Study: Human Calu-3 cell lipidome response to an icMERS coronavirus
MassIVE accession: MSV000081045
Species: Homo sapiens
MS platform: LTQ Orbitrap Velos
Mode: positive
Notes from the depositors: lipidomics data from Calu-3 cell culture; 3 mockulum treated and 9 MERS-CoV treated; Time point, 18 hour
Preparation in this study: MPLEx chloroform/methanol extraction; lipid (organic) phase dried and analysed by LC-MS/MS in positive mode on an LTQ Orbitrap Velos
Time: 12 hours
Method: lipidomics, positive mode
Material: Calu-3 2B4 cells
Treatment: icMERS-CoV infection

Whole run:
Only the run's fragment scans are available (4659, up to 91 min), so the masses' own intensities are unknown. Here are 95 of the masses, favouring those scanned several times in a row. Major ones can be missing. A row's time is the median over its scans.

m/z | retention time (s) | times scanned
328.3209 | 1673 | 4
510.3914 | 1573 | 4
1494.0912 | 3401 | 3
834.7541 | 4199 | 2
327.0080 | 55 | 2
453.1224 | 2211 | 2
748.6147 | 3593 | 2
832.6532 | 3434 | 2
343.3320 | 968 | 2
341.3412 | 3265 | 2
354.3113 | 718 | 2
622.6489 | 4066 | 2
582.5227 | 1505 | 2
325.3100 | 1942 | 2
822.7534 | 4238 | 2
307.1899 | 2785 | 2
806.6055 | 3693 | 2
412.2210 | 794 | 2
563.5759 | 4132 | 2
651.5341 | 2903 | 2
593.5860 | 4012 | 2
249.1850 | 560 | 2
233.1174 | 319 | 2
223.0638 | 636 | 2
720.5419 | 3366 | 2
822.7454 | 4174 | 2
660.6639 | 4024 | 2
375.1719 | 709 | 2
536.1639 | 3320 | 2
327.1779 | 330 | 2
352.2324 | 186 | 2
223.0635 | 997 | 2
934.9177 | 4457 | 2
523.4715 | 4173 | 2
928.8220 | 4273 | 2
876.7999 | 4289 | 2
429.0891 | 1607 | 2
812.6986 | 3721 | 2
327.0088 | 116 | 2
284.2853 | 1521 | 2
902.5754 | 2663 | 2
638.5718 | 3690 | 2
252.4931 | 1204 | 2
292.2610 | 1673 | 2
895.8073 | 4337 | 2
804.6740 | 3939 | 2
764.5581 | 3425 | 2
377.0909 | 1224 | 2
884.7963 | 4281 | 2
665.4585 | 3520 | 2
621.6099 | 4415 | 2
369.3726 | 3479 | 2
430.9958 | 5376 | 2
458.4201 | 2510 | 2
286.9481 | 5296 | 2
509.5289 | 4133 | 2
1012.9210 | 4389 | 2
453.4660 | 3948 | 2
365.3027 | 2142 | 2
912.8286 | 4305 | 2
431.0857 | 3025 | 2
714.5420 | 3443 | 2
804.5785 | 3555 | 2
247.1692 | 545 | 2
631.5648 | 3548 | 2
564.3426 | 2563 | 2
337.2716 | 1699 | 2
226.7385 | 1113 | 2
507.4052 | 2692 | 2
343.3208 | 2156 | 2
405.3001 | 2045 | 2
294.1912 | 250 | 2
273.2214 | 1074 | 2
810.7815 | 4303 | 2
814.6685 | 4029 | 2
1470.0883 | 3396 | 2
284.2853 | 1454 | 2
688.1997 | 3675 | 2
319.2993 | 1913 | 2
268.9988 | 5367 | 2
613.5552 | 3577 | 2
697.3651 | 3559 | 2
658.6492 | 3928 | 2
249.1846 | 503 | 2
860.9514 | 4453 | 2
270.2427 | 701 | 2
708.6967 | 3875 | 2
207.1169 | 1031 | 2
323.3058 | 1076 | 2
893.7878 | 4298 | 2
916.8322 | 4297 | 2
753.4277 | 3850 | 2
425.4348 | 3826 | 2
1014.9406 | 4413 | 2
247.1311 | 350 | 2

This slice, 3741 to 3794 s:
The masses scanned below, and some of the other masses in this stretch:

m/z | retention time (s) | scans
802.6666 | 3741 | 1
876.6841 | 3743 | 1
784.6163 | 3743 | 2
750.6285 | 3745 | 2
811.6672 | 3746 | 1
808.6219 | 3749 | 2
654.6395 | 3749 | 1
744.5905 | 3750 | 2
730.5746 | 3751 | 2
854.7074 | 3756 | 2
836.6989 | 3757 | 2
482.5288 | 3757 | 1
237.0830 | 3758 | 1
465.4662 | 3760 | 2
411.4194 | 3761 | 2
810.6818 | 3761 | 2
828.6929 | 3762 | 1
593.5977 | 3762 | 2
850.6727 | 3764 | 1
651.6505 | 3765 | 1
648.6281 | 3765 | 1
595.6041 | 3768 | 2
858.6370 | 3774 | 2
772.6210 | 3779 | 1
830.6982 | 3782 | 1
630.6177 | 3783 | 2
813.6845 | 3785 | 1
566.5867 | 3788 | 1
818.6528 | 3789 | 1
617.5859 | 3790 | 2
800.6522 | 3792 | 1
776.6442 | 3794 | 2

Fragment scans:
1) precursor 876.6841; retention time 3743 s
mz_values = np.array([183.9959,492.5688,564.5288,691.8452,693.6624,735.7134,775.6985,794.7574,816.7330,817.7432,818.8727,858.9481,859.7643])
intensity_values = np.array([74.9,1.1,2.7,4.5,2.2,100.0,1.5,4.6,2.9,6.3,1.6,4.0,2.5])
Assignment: Best ion formula, uncertain: C52H95NO7P+. This scan alone may not settle the call.

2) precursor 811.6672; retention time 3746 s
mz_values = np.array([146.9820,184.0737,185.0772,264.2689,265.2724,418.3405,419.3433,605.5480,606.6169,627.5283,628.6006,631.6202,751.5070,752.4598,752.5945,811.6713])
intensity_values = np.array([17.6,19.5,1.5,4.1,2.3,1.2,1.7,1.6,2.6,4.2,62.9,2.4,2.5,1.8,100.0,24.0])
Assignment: Likely the lipid SM 40:0;O2 (C45H93N2O6P, [M+Na]+).
Peak formulas, by exact mass: 146.9820 C2H5NaO4P+; 264.2689 C18H34N+; 752.5945 C42H84NNaO6P+ loss of C3H9N; 811.6713 precursor

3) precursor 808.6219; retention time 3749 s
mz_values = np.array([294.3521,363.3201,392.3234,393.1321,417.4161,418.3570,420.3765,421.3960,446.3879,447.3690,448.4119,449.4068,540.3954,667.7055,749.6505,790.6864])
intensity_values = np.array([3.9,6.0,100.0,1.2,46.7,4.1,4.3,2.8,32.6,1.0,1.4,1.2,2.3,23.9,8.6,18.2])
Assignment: Composition C47H87NO7P+; not identified further. This scan alone may not settle the call.

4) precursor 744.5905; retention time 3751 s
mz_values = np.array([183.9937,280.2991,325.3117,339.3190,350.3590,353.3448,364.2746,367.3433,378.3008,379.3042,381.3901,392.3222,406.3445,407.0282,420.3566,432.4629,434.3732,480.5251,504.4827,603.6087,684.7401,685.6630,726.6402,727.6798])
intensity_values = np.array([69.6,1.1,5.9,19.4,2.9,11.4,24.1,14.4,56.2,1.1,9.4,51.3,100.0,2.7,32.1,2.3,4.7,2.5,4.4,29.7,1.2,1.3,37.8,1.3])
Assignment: Best ion formula, uncertain: C42H83NO7P+. This scan alone may not settle the call.
Peak formulas, by exact mass: 325.3117 C21H41O2+; 378.3008 C23H40NO3+; 406.3445 C22H49NO3P+; 603.6087 C41H79O2+

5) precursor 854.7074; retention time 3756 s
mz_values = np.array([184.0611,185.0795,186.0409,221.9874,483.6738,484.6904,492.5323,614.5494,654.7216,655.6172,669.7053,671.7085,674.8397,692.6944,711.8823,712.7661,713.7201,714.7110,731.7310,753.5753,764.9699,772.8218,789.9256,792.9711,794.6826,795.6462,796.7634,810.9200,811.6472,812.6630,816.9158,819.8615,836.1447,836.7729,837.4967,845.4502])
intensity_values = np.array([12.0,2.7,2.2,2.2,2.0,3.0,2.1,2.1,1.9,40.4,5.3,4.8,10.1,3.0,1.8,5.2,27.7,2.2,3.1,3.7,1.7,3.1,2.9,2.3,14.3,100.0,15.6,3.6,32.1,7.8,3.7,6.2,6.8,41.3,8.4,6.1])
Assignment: Best ion formula, uncertain: C50H96NO9+. Another ion of the same compound would help confirm this.

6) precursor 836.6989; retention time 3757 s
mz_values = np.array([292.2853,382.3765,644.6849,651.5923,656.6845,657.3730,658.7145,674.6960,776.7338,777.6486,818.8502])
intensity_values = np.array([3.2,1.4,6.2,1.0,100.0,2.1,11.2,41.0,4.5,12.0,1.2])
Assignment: A weak lead: HexCer 44:3;O2, C50H93NO8, [M+H]+. This scan alone may not settle the call.
Peak formulas, by exact mass: 777.6486 C47H87NO7+•

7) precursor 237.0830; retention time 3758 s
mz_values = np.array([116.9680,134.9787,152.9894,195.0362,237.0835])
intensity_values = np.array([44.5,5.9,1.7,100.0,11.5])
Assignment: Reads as inorganic or metal-containing ion.

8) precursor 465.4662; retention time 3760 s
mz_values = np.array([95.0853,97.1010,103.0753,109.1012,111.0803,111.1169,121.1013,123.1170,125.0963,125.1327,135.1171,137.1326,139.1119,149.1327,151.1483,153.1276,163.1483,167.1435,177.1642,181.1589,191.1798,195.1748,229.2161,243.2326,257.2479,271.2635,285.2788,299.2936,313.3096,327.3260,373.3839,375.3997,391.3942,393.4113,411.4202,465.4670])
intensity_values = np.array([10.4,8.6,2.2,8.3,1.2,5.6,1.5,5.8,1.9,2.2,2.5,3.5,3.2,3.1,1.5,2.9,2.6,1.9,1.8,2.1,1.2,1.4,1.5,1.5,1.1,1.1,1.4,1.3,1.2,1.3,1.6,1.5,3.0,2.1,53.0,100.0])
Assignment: Best ion formula, uncertain: C31H61O2+. Another ion of the same compound would help confirm this.
Peak formulas, by exact mass: 95.0853 C7H11+; 97.1010 C7H13+; 103.0753 C5H11O2+; 109.1012 C8H13+; 111.1169 C8H15+; 123.1170 C9H15+; 125.1327 C9H17+; 135.1171 C10H15+; 137.1326 C10H17+; 139.1119 C9H15O+; 149.1327 C11H17+; 153.1276 C10H17O+; 163.1483 C12H19+; 391.3942 C27H51O+ loss of C4H10O; 411.4202 C27H55O2+ loss of C4H6; 465.4670 precursor

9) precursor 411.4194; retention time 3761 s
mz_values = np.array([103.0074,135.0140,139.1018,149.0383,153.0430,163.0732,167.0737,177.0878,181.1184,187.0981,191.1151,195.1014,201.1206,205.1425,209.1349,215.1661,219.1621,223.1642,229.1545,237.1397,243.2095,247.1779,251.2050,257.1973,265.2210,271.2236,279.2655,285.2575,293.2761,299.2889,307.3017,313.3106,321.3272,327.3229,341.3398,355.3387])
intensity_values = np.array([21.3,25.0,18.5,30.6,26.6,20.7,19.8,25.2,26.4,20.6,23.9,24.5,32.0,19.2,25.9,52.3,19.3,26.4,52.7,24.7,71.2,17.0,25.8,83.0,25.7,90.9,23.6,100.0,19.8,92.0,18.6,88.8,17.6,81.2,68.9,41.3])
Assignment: Best ion formula, uncertain: C27H55O2+. This scan alone may not settle the call. Some main peaks are unassigned, so the spectrum may be mixed.

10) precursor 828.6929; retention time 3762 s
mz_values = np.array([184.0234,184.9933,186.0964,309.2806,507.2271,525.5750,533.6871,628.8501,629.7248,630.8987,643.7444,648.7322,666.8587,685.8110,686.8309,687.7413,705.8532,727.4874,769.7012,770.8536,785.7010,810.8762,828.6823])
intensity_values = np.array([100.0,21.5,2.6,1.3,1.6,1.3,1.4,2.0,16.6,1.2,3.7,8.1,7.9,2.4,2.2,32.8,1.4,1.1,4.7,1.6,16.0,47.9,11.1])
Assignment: Best ion formula, uncertain: C48H94NO9+. This scan alone may not settle the call.
Peak formulas, by exact mass: 184.0234 C7H6NO5+

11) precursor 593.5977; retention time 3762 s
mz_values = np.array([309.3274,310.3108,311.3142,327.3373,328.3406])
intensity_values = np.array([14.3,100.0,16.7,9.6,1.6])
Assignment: [M+H]+ of C38H76N2O2; probably CCCCCCCCCCCCCCCCCC(=O)NCCNC(=O)CCCCCCCCCCCCCCCCC or a near isomer. Likely class: Fatty Acyls.
Peak formulas, by exact mass: 309.3274 C20H41N2+; 310.3108 C20H40NO+; 327.3373 C20H43N2O+

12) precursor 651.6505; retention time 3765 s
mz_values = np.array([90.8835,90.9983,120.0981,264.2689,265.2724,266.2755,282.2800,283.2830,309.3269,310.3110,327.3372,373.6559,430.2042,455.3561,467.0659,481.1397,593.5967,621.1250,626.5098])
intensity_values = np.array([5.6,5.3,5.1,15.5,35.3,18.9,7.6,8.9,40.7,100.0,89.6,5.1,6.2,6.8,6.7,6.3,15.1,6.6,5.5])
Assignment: Reads as inorganic or metal-containing ion. This scan alone may not settle the call.

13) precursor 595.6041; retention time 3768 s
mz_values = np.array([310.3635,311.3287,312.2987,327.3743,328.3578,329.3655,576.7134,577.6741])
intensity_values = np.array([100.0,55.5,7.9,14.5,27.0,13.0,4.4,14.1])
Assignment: Best ion formula, uncertain: C38H77N2O2+. The selected precursor is its M+2 isotope peak.

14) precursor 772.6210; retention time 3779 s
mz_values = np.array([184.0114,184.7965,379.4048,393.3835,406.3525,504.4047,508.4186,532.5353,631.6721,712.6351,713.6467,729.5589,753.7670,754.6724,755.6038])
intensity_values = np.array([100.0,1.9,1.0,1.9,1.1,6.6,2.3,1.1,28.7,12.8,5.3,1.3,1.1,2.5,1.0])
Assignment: Best ion formula, uncertain: C44H87NO7P+. This scan alone may not settle the call.

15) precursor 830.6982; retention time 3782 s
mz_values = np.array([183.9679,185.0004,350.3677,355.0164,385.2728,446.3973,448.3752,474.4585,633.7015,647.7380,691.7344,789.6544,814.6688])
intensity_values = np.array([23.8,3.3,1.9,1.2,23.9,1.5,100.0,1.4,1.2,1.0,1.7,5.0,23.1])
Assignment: Best ion formula, uncertain: C48H97NO7P+. This scan alone may not settle the call.

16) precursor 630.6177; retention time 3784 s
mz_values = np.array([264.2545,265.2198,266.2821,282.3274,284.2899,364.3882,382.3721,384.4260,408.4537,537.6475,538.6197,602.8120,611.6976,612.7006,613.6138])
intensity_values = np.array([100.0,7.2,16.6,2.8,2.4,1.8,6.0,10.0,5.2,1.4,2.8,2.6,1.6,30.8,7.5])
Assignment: Composition C42H80NO2+; not identified further. This scan alone may not settle the call.

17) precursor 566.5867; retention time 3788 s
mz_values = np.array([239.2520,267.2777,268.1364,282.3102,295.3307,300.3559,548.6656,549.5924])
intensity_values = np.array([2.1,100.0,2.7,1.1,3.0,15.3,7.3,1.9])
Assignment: Best ion formula, uncertain: C37H76NO2+. Some main peaks are unassigned, so the spectrum may be mixed.

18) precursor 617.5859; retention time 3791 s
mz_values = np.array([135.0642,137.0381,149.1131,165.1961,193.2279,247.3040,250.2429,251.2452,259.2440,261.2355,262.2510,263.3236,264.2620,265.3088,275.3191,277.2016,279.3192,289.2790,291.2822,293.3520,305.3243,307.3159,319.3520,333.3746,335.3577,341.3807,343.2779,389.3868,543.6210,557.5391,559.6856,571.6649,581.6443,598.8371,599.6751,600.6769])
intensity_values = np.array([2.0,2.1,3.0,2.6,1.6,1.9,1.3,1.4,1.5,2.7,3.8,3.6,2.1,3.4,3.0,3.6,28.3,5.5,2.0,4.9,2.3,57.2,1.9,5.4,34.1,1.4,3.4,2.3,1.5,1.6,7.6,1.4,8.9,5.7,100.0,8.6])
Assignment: Best ion formula, uncertain: C41H77O3+. This scan alone may not settle the call. Some main peaks are unassigned, so the spectrum may be mixed.

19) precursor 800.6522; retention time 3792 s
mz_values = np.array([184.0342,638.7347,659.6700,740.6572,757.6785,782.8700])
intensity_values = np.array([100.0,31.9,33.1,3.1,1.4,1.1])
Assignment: Best ion formula, uncertain: C46H91NO7P+. Some main peaks are unassigned, so the spectrum may be mixed.

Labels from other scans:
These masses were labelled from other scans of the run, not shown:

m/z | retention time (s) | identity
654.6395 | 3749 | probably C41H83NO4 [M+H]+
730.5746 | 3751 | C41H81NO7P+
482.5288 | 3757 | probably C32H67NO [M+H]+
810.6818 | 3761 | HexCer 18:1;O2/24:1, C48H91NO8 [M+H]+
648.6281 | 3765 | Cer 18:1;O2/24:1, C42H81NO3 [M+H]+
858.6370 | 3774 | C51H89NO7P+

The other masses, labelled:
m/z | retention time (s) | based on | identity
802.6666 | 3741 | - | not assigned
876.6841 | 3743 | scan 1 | tentatively C52H95NO7P+
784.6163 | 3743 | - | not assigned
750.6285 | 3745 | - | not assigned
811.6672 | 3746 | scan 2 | likely SM 40:0;O2, C45H93N2O6P [M+Na]+
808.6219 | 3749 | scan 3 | probably C47H87NO7P+
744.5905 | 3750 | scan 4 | tentatively C42H83NO7P+
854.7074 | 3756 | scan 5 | tentatively C50H96NO9+
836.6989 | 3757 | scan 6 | tentatively HexCer 44:3;O2, C50H93NO8 [M+H]+
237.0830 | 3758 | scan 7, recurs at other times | probably an inorganic or metal-containing ion (perhaps background, or a peak's tail)
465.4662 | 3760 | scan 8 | tentatively C31H61O2+
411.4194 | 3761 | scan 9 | tentatively C27H55O2+ (the spectrum may be mixed)
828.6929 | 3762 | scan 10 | tentatively C48H94NO9+
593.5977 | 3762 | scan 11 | likely CCCCCCCCCCCCCCCCCC(=O)NCCNC(=O)CCCCCCCCCCCCCCCCC or an isomer, C38H76N2O2 [M+H]+, usually a lab contaminant
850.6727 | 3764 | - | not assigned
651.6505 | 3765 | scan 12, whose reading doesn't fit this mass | not assigned
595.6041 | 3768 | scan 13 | perhaps an isotope peak of C38H77N2O2+
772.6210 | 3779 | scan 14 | tentatively C44H87NO7P+
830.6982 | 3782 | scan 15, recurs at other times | tentatively C48H97NO7P+ (perhaps background, or a peak's tail)
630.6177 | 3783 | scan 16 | probably C42H80NO2+
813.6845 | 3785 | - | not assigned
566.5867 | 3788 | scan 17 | tentatively C37H76NO2+ (the spectrum may be mixed)
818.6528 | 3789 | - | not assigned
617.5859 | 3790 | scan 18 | tentatively C41H77O3+ (the spectrum may be mixed)
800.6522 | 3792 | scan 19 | tentatively C46H91NO7P+ (the spectrum may be mixed)
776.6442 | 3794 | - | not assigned